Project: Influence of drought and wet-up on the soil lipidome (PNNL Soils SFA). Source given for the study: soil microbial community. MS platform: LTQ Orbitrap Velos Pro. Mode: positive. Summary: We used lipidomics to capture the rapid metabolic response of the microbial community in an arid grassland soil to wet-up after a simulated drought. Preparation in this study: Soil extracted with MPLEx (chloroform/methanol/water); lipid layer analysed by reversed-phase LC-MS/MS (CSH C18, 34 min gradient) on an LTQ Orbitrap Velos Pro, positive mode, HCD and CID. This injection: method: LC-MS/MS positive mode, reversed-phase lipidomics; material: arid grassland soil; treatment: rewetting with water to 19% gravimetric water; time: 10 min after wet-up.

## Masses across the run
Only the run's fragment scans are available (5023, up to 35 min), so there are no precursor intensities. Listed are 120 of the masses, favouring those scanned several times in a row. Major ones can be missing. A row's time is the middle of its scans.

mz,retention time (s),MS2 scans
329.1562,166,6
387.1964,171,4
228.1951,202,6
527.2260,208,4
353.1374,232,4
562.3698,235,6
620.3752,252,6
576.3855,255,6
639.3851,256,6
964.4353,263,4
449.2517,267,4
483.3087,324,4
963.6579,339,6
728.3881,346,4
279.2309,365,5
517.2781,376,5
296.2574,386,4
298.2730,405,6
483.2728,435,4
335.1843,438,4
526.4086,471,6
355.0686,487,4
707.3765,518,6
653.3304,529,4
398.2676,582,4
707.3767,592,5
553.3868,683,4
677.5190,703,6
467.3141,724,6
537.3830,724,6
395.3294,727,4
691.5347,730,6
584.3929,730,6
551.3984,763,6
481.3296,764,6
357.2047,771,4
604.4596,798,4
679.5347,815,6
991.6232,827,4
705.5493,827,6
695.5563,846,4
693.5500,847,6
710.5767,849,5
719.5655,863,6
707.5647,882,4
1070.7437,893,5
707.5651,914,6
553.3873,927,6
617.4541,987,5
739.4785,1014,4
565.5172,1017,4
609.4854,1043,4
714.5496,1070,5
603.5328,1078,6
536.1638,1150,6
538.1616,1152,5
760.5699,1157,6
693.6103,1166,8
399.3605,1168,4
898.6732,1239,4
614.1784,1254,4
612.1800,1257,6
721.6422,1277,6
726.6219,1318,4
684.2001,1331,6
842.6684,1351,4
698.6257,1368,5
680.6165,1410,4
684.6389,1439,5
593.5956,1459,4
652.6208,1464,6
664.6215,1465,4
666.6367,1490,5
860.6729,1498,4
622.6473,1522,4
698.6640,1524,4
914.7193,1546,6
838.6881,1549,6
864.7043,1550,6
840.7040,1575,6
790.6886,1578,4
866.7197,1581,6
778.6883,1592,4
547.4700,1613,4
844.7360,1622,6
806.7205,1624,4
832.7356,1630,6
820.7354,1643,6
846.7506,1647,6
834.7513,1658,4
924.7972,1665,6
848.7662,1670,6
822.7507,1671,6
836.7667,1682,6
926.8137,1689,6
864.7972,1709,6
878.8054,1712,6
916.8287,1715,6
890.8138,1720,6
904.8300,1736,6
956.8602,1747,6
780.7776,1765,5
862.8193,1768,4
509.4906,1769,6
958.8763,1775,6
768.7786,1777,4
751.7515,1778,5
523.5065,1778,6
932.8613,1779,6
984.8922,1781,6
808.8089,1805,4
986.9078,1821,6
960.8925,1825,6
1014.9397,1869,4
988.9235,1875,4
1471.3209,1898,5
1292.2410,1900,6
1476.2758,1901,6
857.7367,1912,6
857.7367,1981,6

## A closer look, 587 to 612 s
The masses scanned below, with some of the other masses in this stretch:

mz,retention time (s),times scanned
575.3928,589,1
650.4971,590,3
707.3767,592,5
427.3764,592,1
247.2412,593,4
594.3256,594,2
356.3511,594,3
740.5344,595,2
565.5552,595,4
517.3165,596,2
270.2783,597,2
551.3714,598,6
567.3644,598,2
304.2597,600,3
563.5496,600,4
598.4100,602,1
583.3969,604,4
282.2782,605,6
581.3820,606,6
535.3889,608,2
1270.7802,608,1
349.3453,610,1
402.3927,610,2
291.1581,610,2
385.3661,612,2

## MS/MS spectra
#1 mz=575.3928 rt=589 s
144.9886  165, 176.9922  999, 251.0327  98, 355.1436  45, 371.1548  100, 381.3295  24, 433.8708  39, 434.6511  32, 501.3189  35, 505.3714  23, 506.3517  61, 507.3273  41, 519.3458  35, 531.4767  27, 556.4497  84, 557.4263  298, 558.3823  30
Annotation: Best ion formula, uncertain: C34H55O7+. This scan alone may not settle the call. Much of the strong signal is not assigned to this ion.

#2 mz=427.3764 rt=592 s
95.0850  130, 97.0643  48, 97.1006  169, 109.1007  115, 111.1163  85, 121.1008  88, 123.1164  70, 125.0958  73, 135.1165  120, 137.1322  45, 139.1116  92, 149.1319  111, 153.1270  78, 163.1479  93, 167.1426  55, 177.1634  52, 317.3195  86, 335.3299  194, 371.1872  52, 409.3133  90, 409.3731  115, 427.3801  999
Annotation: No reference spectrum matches. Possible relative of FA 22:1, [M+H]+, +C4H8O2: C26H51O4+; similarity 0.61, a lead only. Formula candidates: C26H51O4+, score 0.75. Top candidate: [M+H]+ of C26H50O4. Assuming C26H51O4+: fragment formulas: 335.3299 C23H43O+, 317.3195 C23H41+, 177.1634 C13H21+, 167.1426 C11H19O+, 163.1479 C12H19+, 153.1270 C10H17O+, 149.1319 C11H17+, 139.1116 C9H15O+, 137.1322 C10H17+, 135.1165 C10H15+, 125.0958 C8H13O+, 123.1164 C9H15+, 121.1008 C9H13+, 111.1163 C8H15+, 109.1007 C8H13+, 97.1006 C7H13+, 97.0643 C6H9O+, 95.0850 C7H11+.

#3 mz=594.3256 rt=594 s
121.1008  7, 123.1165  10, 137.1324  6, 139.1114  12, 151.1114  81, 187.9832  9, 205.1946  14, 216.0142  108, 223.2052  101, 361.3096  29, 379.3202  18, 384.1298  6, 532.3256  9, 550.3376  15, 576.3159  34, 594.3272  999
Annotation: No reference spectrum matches. Formula candidates: C32H52NO5S2+, score 0.80. Assuming C32H52NO5S2+: fragments: 576.3159 C32H50NO4S2+, 550.3376 C31H52NO3S2+, 532.3256 C31H50NO2S2+, 384.1298 C18H26NO4S2+, 379.3202 C24H43O3+, 361.3096 C24H41O2+, 223.2052 C15H27O+, 216.0142 C8H10NO2S2+, 205.1946 C15H25+, 187.9832 C6H6NO2S2+, 151.1114 C10H15O+, 139.1114 C9H15O+, 137.1324 C10H17+, 123.1165 C9H15+, 121.1008 C9H13+. Mass differences fit H2O to 576.3159, CO2 to 550.3376.

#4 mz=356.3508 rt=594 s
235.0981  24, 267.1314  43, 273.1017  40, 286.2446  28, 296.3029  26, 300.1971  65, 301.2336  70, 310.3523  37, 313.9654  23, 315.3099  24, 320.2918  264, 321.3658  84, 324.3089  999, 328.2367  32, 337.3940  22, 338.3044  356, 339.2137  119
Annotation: Best ion formula, uncertain: C22H46NO2+.

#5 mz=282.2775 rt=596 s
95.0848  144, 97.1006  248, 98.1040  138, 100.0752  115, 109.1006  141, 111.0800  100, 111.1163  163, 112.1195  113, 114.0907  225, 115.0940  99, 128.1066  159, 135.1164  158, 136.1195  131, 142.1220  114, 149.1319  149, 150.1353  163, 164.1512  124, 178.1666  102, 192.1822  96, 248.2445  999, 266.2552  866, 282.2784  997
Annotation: Composition C18H36NO+; not identified further.

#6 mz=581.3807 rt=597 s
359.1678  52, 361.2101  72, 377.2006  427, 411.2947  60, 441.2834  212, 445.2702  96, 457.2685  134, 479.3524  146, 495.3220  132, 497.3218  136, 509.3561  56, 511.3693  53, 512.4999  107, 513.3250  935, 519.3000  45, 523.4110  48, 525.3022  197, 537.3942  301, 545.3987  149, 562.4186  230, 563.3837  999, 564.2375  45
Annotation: Best ion formula, uncertain: C36H53O6+. This scan alone may not settle the call. Much of the strong signal is not assigned to this ion.

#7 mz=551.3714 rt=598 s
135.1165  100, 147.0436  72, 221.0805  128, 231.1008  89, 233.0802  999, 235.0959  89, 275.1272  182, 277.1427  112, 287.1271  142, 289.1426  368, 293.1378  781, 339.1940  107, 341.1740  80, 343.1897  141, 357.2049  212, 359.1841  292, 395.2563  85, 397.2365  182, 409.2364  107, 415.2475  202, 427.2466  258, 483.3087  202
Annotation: Best ion formula, uncertain: C35H51O5+. Confidence 0.76. Likely class: Prenol lipids.
Peaks:
- m/z 135.1165 C10H15+
- m/z 147.0436 C9H7O2+
- m/z 221.0805 C12H13O4+
- m/z 231.1008 C14H15O3+
- m/z 233.0802 C13H13O4+
- m/z 235.0959 C13H15O4+
- m/z 275.1272 C16H19O4+
- m/z 277.1427 C16H21O4+
- m/z 287.1271 C17H19O4+
- m/z 289.1426 C17H21O4+
- m/z 293.1378 C16H21O5+
- m/z 339.1940 C22H27O3+
- m/z 341.1740 C21H25O4+
- m/z 343.1897 C21H27O4+
- m/z 357.2049 C22H29O4+
- m/z 359.1841 C21H27O5+
- m/z 395.2563 C26H35O3+
- m/z 397.2365 C25H33O4+
- m/z 409.2364 C26H33O4+
- m/z 415.2475 C25H35O5+
- m/z 427.2466 C26H35O5+
- m/z 483.3087 C30H43O5+

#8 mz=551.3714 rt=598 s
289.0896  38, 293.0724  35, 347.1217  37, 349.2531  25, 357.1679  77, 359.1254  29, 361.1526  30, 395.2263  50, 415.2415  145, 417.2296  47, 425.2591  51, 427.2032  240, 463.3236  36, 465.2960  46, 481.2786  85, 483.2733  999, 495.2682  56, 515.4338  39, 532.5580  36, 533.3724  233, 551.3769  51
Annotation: Best ion formula, uncertain: C35H51O5+. This scan alone may not settle the call. Much of the strong signal is not assigned to this ion.

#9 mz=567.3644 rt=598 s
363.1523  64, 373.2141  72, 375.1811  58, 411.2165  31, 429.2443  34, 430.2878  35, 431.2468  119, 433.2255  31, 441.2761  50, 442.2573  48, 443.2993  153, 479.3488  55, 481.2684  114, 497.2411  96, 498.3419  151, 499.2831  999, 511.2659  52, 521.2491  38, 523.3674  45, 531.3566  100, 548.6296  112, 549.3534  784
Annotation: Best ion formula, uncertain: C35H51O6+. This scan alone may not settle the call. Much of the strong signal is not assigned to this ion.

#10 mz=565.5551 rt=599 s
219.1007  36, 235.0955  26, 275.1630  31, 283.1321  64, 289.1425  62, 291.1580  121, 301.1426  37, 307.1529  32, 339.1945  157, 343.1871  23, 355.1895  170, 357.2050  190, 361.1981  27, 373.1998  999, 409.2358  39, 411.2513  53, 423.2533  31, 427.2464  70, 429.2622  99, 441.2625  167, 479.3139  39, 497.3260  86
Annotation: Best ion formula, uncertain: C36H71N2O2+. The selected precursor is its M+2 isotope peak.

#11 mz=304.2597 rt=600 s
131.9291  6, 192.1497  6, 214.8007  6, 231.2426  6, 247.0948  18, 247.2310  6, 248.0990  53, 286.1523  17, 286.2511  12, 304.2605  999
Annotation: Best ion formula, uncertain: C18H35NNaO+. Another ion of the same compound would help confirm this.

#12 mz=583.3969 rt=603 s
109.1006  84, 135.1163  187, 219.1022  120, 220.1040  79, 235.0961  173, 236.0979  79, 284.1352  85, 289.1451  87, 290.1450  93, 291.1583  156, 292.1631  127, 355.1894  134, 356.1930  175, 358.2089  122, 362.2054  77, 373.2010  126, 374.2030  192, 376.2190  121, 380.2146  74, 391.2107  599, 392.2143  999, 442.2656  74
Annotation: Ion C36H55O6+, likely [M+H]+ of C36H54O6; structure open. Much of the strong signal is not assigned to this ion.

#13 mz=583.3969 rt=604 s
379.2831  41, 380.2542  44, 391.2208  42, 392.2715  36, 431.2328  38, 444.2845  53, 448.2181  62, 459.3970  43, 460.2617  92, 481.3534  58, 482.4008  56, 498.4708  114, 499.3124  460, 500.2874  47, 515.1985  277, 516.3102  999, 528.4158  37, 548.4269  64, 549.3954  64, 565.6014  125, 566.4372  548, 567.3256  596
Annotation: Composition C36H55O6+; not identified further. This scan alone may not settle the call. Much of the strong signal is not assigned to this ion.

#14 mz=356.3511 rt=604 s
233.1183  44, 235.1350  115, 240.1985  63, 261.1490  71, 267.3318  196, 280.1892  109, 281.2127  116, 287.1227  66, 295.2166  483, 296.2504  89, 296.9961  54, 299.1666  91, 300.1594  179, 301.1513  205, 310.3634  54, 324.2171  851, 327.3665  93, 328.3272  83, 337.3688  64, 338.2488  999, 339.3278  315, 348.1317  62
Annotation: Best ion formula, uncertain: C22H46NO2+.

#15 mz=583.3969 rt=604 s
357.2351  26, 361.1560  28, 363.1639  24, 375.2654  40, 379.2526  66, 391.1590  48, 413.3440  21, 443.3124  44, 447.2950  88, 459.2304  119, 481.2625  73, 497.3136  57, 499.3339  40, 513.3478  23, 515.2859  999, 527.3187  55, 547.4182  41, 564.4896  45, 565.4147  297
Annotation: Composition C36H55O6+; not identified further. This scan alone may not settle the call. Much of the strong signal is not assigned to this ion.

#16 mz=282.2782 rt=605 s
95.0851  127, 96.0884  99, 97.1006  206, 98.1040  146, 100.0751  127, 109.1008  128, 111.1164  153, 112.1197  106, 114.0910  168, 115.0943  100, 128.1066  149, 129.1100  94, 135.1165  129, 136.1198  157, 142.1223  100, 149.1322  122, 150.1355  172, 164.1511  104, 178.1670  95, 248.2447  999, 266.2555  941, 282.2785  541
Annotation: Composition C18H36NO+; not identified further. Much of the strong signal is not assigned to this ion.

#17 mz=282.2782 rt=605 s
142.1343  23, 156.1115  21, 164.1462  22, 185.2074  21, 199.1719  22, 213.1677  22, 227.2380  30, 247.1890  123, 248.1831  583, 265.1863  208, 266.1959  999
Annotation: Best ion formula, uncertain: C18H36NO+. This scan alone may not settle the call. Much of the strong signal is not assigned to this ion.

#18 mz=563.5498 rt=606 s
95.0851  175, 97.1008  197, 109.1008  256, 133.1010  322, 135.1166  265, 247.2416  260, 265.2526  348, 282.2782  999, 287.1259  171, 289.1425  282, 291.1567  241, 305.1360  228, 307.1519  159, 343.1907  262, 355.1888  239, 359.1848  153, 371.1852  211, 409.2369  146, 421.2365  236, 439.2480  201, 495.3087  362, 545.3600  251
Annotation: Best ion formula, uncertain: C36H71N2O2+. This scan alone may not settle the call.

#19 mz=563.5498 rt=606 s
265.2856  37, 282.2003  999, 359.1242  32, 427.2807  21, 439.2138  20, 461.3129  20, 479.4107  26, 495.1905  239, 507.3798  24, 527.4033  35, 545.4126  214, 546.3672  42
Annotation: Best ion formula, uncertain: C36H71N2O2+. This scan alone may not settle the call.

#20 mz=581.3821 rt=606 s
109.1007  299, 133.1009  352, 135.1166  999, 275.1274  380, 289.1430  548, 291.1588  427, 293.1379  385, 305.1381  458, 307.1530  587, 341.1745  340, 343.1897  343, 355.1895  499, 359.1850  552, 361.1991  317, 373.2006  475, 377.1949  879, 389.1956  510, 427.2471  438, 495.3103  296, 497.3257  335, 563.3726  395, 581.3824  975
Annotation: Best ion formula, uncertain: C36H53O6+. Confidence 0.88.
Peaks:
- m/z 109.1007 C8H13+
- m/z 133.1009 C10H13+
- m/z 135.1166 C10H15+
- m/z 275.1274 C16H19O4+
- m/z 289.1430 C17H21O4+
- m/z 291.1588 C17H23O4+
- m/z 293.1379 C16H21O5+
- m/z 305.1381 C17H21O5+
- m/z 307.1530 C17H23O5+
- m/z 341.1745 C21H25O4+
- m/z 343.1897 C21H27O4+
- m/z 355.1895 C22H27O4+
- m/z 359.1850 C21H27O5+
- m/z 361.1991 C21H29O5+
- m/z 373.2006 C22H29O5+
- m/z 377.1949 C21H29O6+
- m/z 389.1956 C22H29O6+
- m/z 427.2471 C26H35O5+
- m/z 495.3103 C31H43O5+
- m/z 497.3257 C31H45O5+
- m/z 563.3726 C36H51O5+
- m/z 581.3824 C36H53O6+ precursor

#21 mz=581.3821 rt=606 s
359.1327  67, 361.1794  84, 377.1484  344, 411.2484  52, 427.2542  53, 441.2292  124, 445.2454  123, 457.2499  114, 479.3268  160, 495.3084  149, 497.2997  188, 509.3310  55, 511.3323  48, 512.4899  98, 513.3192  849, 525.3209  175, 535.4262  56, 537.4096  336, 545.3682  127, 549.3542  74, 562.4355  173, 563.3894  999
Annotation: Best ion formula, uncertain: C36H53O6+. This scan alone may not settle the call. Much of the strong signal is not assigned to this ion.

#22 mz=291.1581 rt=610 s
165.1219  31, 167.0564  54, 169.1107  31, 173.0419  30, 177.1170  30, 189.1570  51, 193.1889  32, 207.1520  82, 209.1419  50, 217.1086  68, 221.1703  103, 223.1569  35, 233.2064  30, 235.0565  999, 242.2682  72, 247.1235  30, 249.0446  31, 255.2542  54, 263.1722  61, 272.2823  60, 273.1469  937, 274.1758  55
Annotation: Best ion formula, uncertain: C17H23O4+. Much of the strong signal is not assigned to this ion.

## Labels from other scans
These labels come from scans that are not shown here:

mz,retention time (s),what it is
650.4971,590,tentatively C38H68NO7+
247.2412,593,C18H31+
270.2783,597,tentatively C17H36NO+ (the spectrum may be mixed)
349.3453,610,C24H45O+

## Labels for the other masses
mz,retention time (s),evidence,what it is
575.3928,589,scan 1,tentatively C34H55O7+ (the spectrum may be mixed)
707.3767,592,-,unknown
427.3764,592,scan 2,unknown
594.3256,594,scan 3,unknown
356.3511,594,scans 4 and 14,tentatively C22H46NO2+
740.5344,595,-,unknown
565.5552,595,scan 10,perhaps an isotope peak of C36H71N2O2+
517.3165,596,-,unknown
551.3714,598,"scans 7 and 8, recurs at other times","tentatively C35H51O5+ (perhaps background, or a peak's tail)"
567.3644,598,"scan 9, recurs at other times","tentatively C35H51O6+ (the spectrum may be mixed) (perhaps background, or a peak's tail)"
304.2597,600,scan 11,tentatively C18H35NNaO+
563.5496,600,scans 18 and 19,tentatively C36H71N2O2+
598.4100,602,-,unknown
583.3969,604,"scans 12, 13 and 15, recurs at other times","probably C36H54O6 [M+H]+ (the spectrum may be mixed) (perhaps background, or a peak's tail)"
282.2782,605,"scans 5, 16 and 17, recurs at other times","probably C18H36NO+ (perhaps background, or a peak's tail)"
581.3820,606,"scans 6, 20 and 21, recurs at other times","tentatively C36H53O6+ (the spectrum may be mixed) (perhaps background, or a peak's tail)"
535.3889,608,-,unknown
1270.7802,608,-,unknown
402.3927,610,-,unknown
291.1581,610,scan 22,tentatively C17H23O4+ (the spectrum may be mixed)
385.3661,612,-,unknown